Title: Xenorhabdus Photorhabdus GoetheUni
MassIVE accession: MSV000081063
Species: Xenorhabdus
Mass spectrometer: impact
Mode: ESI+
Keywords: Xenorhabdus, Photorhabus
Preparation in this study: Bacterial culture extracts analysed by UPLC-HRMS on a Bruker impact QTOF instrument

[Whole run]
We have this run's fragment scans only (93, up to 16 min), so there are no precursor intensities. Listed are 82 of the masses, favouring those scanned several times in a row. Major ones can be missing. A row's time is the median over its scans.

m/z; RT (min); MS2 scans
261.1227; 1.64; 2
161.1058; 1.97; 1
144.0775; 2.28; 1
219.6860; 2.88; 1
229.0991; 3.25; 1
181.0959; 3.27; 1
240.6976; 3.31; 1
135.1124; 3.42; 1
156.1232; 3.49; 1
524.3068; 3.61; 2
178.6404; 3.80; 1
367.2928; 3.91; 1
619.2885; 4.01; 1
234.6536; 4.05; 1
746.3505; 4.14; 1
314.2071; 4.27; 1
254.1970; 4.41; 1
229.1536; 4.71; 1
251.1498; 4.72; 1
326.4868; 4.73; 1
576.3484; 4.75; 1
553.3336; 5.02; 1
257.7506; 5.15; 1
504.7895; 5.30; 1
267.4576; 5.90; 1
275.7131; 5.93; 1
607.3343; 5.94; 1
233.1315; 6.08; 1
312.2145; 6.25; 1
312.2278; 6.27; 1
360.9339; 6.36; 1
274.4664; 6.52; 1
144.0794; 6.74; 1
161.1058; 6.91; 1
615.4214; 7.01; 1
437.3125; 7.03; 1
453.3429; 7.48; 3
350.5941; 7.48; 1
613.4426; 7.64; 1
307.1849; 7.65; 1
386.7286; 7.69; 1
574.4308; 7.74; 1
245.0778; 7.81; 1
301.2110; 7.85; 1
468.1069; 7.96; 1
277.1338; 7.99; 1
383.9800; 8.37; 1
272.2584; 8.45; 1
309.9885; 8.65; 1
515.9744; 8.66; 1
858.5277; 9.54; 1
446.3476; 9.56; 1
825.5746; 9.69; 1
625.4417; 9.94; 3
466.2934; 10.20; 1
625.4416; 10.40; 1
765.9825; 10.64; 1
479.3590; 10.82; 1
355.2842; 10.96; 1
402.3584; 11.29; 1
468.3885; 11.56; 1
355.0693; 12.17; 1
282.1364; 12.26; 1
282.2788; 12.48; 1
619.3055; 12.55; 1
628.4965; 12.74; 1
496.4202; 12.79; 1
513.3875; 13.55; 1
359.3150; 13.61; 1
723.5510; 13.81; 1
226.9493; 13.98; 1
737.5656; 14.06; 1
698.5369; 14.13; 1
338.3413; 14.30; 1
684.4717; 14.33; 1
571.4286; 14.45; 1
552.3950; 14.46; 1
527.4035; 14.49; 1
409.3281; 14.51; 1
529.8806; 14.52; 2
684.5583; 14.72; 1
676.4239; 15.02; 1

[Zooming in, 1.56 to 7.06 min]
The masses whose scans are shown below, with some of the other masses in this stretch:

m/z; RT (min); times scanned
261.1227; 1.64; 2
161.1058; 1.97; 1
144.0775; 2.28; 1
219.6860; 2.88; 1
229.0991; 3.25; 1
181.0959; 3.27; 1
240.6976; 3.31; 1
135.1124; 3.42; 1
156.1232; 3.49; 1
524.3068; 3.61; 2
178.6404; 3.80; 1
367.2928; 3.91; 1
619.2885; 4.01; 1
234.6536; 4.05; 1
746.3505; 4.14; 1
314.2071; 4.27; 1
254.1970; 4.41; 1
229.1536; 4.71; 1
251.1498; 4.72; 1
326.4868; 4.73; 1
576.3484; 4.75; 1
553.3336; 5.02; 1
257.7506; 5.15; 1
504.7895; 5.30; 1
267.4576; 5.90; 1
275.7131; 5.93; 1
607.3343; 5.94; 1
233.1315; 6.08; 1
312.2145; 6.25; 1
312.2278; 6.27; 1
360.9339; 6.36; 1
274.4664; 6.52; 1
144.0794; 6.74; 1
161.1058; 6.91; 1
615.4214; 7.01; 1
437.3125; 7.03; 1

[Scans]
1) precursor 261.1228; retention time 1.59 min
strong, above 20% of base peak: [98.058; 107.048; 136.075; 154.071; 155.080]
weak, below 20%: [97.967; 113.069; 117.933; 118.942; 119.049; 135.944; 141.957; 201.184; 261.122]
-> [M+H]+ of C14H16N2O3. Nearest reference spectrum cyclo(tyrosyl-prolyl), O=C1C(Cc2ccc(O)cc2)N=C(O)C2CCCN12; the fit is partial, so an isomer is as likely. Belongs to Organic acids and derivatives / Carboxylic acids and derivatives.
Annotated peaks: m/z 98.058 C5H8NO+; m/z 107.048 C7H7O+; m/z 113.069 C5H9N2O+; m/z 119.049 C8H7O+; m/z 136.075 C8H10NO+; m/z 155.080 C7H11N2O2+; m/z 261.122 C14H17N2O3+ precursor

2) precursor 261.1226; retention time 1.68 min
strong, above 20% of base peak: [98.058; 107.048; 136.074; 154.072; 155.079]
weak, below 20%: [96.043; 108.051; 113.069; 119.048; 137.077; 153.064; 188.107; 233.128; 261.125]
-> [M+H]+ of C14H16N2O3. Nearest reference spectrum cyclo(tyrosyl-prolyl), O=C1C(Cc2ccc(O)cc2)N=C(O)C2CCCN12; the fit is partial, so an isomer is as likely. Compound class: Organic acids and derivatives / Carboxylic acids and derivatives.
Annotated peaks: m/z 98.058 C5H8NO+; m/z 107.048 C7H7O+; m/z 113.069 C5H9N2O+; m/z 119.048 C8H7O+; m/z 136.074 C8H10NO+; m/z 153.064 C7H9N2O2+; m/z 155.079 C7H11N2O2+; m/z 188.107 C12H14NO+ loss of C2H3NO2; m/z 233.128 C13H17N2O2+ loss of CO

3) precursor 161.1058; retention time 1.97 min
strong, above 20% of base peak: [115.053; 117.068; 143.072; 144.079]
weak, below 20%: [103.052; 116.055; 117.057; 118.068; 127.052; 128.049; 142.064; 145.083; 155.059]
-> [M+H]+ of C10H12N2; best candidate, uncertain: Tryptamine, NCCc1c[nH]c2ccccc12. This scan alone may not settle the call. (p = 0.54).
Chance of each structure for C10H12N2 [M+H]+: Tryptamine, NCCc1c[nH]c2ccccc12 54%; not listed 46%
Annotated peaks: m/z 115.053 C9H7+ loss of CH6N2; m/z 117.068 C9H9+ loss of CH4N2; m/z 144.079 C10H10N+ loss of NH3

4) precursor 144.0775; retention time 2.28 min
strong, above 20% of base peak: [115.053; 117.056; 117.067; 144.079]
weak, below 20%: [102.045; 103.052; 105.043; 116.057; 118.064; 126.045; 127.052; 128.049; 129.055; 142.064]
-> Ion formula C10H10N+; adduct and structure open. (p = 0.92).
Annotated peaks: m/z 103.052 C8H7+ loss of C2H3N; m/z 115.053 C9H7+ loss of CH3N; m/z 117.067 C9H9+ loss of HCN; m/z 127.052 C10H7+ loss of NH3; m/z 128.049 C9H6N+ loss of CH4; m/z 144.079 C10H10N+ precursor

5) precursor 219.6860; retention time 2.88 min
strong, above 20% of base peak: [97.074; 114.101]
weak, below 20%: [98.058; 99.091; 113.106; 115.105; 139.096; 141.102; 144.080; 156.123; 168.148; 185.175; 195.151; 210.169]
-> Unknown.

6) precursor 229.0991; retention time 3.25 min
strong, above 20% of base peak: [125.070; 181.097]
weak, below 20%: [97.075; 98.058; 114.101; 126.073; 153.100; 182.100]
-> Tentatively cyclo(methionylpropyl), CSCCC1NC(=O)C2CCCN2C1=O or a related isomer (C10H16N2O2S, [M+H]+). (p = 0.59).
Annotated peaks: m/z 125.070 C6H9N2O+; m/z 153.100 C8H13N2O+ loss of C2H4OS; m/z 181.097 C9H13N2O2+ loss of CH4S

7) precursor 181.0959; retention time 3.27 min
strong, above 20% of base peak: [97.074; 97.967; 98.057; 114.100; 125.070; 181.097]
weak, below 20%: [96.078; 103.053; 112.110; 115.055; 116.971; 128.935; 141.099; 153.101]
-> Ion formula probably C9H13N2O2+. Possibly formed in the source. (p = 0.55).
Annotated peaks: m/z 96.078 C6H10N+ loss of C3H3NO2; m/z 97.074 C5H9N2+ loss of C4H4O2; m/z 103.053 C8H7+ loss of CH6N2O2; m/z 125.070 C6H9N2O+ loss of C3H4O; m/z 153.101 C8H13N2O+ loss of CO; m/z 181.097 C9H13N2O2+ precursor

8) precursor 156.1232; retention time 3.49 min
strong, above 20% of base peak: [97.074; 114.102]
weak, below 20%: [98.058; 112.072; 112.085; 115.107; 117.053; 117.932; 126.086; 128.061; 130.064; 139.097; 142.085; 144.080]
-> Ion C6H14N5+, likely [M+H]+ of C6H13N5; structure open. (p = 0.77).
Annotated peaks: m/z 97.074 C5H9N2+ loss of CH5N3; m/z 114.102 C5H12N3+ loss of CH2N2; m/z 139.097 C6H11N4+ loss of NH3

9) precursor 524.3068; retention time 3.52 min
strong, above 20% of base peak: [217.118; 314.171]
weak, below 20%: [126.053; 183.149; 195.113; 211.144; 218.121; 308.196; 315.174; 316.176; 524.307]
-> Ion C25H42N5O7+, likely [M+H]+ of C25H41N5O7; structure open. (p = 0.99). Likely class: Polypeptides.
Chance of each structure for C25H41N5O7 [M+H]+: CCC(C)C(NC(=O)C1CCCN1)C(=O)N1CCCC1C(=O)N1CCCC1C(=O)NC(C(=O)O)C(C)O (in silico) 16%; CC(C)CC(NC(=O)C1CCCN1)C(=O)N1CCCC1C(=O)N1CCCC1C(=O)NC(C(=O)O)C(C)O (in silico) 8%; not listed 76%
Annotated peaks: m/z 183.149 C10H19N2O+; m/z 211.144 C11H19N2O2+; m/z 524.307 C25H42N5O7+ precursor

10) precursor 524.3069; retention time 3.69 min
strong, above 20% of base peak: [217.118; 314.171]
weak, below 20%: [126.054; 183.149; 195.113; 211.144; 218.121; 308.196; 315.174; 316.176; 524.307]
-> Ion C25H42N5O7+, likely [M+H]+ of C25H41N5O7; structure open. (p = 0.99). Likely class: Polypeptides.
Chance of each structure for C25H41N5O7 [M+H]+: CCC(C)C(NC(=O)C1CCCN1)C(=O)N1CCCC1C(=O)N1CCCC1C(=O)NC(C(=O)O)C(C)O (in silico) 16%; CC(C)CC(NC(=O)C1CCCN1)C(=O)N1CCCC1C(=O)N1CCCC1C(=O)NC(C(=O)O)C(C)O (in silico) 8%; not listed 76%
Annotated peaks: m/z 183.149 C10H19N2O+; m/z 524.307 C25H42N5O7+ precursor

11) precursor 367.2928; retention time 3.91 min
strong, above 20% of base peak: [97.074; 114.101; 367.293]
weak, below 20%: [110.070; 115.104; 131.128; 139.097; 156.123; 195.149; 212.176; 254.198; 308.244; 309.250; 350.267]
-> Candidate ion formulas, none certain: C21H39N2O3+ 0.85. The first would be C21H38N2O3 as [M+H]+. Assuming C21H39N2O3+: fragments: 350.267 C21H36NO3+, 195.149 C11H19N2O+, 97.074 C5H9N2+.

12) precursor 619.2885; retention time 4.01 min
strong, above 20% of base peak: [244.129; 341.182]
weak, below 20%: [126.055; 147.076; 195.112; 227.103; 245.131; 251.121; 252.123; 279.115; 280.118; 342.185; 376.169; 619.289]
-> Ion C29H43N6O7S+, likely [M+H]+ of C29H42N6O7S; structure open. (p = 0.97). Likely class: Polypeptides.
Chance of each structure for C29H42N6O7S [M+H]+: CSCCC(N)C(=O)NC(Cc1ccccc1)C(=O)N1CCCC1C(=O)N1CCCC1C(=O)NC(CCC(N)=O)C(=O)O (in silico) 22%; not listed 78%
Annotated peaks: m/z 147.076 C5H11N2O3+; m/z 619.289 C29H43N6O7S+ precursor

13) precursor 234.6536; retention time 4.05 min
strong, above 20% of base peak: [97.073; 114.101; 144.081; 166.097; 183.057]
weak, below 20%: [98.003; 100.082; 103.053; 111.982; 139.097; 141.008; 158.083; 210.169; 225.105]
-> No annotation.

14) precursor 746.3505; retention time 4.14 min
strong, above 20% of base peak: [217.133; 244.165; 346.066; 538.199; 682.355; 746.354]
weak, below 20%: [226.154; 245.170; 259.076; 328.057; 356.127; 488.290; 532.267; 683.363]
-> Ion C35H52N7O9S+, likely [M+H]+ of C35H51N7O9S; structure open. (p = 0.85). Likely class: Polypeptides. This scan alone may not settle the call.
Chance of each structure for C35H51N7O9S [M+H]+: CS(=O)CCC(NC(=O)C1CCC(=O)N1)C(=O)N1CCCC1C(=O)NC(Cc1ccccc1)C(=O)N1CCCC1C(=O)NC(CCCCN)C(=O)O (in silico) 16%; not listed 84%
Annotated peaks: m/z 226.154 C11H20N3O2+; m/z 683.363 C35H51N6O8+ loss of HNOS; m/z 746.354 C35H52N7O9S+ precursor

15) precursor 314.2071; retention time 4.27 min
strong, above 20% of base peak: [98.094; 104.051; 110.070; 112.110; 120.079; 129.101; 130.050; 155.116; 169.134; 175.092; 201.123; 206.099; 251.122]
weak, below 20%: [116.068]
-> Ion formula probably C15H28N3O4+. (p = 0.59).
Annotated peaks: m/z 98.094 C6H12N+; m/z 110.070 C5H8N3+; m/z 112.110 C7H14N+; m/z 116.068 C5H10NO2+; m/z 120.079 C8H10N+; m/z 129.101 C6H13N2O+; m/z 130.050 C5H8NO3+; m/z 155.116 C8H15N2O+; m/z 201.123 C9H17N2O3+

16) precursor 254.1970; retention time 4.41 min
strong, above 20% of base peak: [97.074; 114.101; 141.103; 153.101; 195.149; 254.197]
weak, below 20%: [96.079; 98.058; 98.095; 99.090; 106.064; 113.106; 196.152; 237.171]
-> Candidate ion formulas, none certain: C12H24N5O+ 0.48. Fragments with one fitting formula: 141.103 C7H13N2O+, 113.106 C6H13N2+, 99.090 C5H11N2+.

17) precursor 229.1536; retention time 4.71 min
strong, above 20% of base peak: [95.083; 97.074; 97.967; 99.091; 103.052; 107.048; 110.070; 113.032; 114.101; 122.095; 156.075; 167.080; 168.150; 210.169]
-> Candidate ion formulas, none certain: C11H21N2O3+ 0.43. Fragments with one fitting formula: 113.032 C4H5N2O2+, 99.091 C5H11N2+.

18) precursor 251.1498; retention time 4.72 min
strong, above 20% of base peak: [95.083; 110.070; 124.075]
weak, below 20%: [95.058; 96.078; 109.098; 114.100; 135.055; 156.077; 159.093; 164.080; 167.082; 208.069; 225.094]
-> Candidate ion formulas, none certain: C12H19N4O2+ 0.18.

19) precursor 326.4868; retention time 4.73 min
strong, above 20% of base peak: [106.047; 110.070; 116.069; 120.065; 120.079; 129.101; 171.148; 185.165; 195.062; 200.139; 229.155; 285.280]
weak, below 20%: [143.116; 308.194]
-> Fragments with one fitting formula: 116.069 C5H10NO2+, 106.047 C3H8NO3+.

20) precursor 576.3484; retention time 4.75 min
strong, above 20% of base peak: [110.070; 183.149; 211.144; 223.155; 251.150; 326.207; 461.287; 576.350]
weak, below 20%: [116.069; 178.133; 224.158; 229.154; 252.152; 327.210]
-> Ion C28H46N7O6+, likely [M+H]+ of C28H45N7O6; structure open. (p = 1.00). Likely class: Polypeptides.
Chance of each structure for C28H45N7O6 [M+H]+: CC(C)CC(NC(=O)C1CCCN1C(=O)C(CC(C)C)NC(=O)C(N)Cc1cnc[nH]1)C(=O)N1CCCC1C(=O)O 13%; CCC(C)C(NC(=O)C1CCCN1C(=O)C(NC(=O)C(N)Cc1cnc[nH]1)C(C)CC)C(=O)N1CCCC1C(=O)O (in silico) 4%; CCC(C)C(NC(=O)C(N)Cc1cnc[nH]1)C(=O)N1CCCC1C(=O)NC(CC(C)C)C(=O)N1CCCC1C(=O)O (in silico) 3%; not listed 80%
Annotated peaks: m/z 110.070 C5H8N3+; m/z 116.069 C5H10NO2+; m/z 183.149 C10H19N2O+; m/z 576.350 C28H46N7O6+ precursor

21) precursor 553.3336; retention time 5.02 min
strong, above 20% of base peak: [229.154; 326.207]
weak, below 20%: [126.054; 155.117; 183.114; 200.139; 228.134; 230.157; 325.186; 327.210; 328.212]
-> Tentatively CCC(C)C(NC(=O)C(N)CC(N)=O)C(=O)N1CCCC1C(=O)N1CCCC1C(=O)NC(CC(C)C)C(=O)O or a related isomer (C26H44N6O7, [M+H]+). (p = 0.52). Likely class: Polypeptides. This scan alone may not settle the call.
Annotated peaks: m/z 325.186 C15H25N4O4+

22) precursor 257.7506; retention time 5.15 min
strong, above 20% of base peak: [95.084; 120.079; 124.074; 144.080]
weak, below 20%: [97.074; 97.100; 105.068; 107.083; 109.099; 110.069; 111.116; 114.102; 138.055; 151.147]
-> Unknown.

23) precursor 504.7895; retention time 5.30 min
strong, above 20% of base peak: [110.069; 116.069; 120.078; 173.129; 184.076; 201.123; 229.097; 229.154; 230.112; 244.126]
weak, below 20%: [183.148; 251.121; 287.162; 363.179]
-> Fragments with one fitting formula: 116.069 C5H10NO2+.

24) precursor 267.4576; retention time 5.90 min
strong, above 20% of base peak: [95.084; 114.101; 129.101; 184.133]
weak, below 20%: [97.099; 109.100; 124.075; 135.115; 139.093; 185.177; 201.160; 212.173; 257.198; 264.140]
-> Unknown.

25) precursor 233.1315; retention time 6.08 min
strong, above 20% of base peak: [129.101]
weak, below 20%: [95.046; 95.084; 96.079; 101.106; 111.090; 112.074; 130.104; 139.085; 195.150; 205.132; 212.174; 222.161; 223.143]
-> Candidate ion formulas, none certain: C10H21N2O2S+ 0.13. Fragments with one fitting formula: 101.106 C5H13N2+.

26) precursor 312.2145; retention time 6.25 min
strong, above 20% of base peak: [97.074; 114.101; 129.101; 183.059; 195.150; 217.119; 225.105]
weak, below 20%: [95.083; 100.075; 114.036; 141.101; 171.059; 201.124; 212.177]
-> Unassigned.

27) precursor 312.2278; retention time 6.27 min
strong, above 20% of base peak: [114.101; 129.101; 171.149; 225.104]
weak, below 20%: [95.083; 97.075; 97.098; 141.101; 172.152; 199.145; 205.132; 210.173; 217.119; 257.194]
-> Candidate ion formulas, none certain: C16H30N3O3+ 0.10.

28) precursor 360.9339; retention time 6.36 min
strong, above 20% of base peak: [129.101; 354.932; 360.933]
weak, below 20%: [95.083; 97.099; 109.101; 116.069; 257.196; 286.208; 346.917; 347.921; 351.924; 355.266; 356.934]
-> Fragments with one fitting formula: 116.069 C5H10NO2+, 109.101 C8H13+, 97.099 C7H13+.

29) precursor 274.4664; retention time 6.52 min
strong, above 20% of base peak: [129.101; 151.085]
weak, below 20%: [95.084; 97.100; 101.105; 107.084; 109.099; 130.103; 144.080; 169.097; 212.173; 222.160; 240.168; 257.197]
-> No confident match or formula.

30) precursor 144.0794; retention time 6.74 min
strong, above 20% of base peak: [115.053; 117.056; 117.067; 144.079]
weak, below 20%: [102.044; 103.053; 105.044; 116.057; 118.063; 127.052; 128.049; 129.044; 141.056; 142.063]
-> Ion formula C10H10N+; adduct and structure open. (p = 0.98). Likely class: Indoles and derivatives.
Annotated peaks: m/z 103.053 C8H7+ loss of C2H3N; m/z 115.053 C9H7+ loss of CH3N; m/z 117.067 C9H9+ loss of HCN; m/z 127.052 C10H7+ loss of NH3; m/z 128.049 C9H6N+ loss of CH4; m/z 144.079 C10H10N+ precursor

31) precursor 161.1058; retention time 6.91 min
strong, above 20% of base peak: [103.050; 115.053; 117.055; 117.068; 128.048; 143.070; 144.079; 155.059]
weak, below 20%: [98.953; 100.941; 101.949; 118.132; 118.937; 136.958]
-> Ion formula C10H13N2+; adduct and structure open. (p = 0.99). Likely class: Indoles and derivatives.
Chance of each structure for C10H12N2 [M+H]+: Tryptamine, NCCc1c[nH]c2ccccc12 7%; Anatabine, C1=CCC(c2cccnc2)NC1 7%; not listed 86%
Annotated peaks: m/z 115.053 C9H7+ loss of CH6N2; m/z 117.068 C9H9+ loss of CH4N2; m/z 144.079 C10H10N+ loss of NH3

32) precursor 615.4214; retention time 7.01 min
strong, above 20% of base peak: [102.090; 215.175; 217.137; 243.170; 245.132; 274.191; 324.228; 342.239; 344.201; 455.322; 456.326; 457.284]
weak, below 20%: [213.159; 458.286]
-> Ion C33H55N6O5+, likely [M+H]+ of C33H54N6O5; structure open. (p = 0.74).
Annotated peaks: m/z 102.090 C5H12NO+; m/z 217.137 C7H17N6O2+; m/z 274.191 C16H24N3O+

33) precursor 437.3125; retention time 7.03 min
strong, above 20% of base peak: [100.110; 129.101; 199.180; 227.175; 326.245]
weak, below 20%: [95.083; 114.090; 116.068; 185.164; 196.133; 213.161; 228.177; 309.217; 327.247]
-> Fragments with one fitting formula: 116.068 C5H10NO2+, 100.110 C6H14N+.

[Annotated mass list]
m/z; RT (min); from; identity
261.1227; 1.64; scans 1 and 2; tentatively cyclo(tyrosyl-prolyl) or an isomer, C14H16N2O3 [M+H]+
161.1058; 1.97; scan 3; tentatively Tryptamine, C10H12N2 [M+H]+
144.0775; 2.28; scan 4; C10H10N+
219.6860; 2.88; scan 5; not assigned
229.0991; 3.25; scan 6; tentatively cyclo(methionylpropyl) or an isomer, C10H16N2O2S [M+H]+
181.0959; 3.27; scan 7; tentatively C9H13N2O2+
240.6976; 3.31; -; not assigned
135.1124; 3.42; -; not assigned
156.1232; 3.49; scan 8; probably C6H13N5 [M+H]+
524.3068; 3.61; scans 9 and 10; probably C25H41N5O7 [M+H]+
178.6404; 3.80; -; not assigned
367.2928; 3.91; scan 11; not assigned
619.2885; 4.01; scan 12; probably C29H42N6O7S [M+H]+
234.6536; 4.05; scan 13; not assigned
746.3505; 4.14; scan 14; probably C35H51N7O9S [M+H]+
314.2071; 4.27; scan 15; tentatively C15H28N3O4+
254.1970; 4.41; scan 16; not assigned
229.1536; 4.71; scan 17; not assigned
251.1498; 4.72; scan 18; not assigned
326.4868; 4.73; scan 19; not assigned
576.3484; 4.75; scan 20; probably C28H45N7O6 [M+H]+
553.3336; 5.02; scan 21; tentatively CCC(C)C(NC(=O)C(N)CC(N)=O)C(=O)N1CCCC1C(=O)N1CCCC1C(=O)NC(CC(C)C)C(=O)O or an isomer, C26H44N6O7 [M+H]+
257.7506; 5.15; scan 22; not assigned
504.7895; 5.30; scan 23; not assigned
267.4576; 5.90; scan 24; not assigned
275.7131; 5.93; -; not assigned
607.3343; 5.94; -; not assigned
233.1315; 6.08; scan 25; not assigned
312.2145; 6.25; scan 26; not assigned
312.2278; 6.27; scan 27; not assigned
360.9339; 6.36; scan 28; not assigned
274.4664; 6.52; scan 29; not assigned
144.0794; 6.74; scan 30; C10H10N+
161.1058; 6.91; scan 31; C10H13N2+
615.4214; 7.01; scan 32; probably C33H54N6O5 [M+H]+
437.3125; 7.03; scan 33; not assigned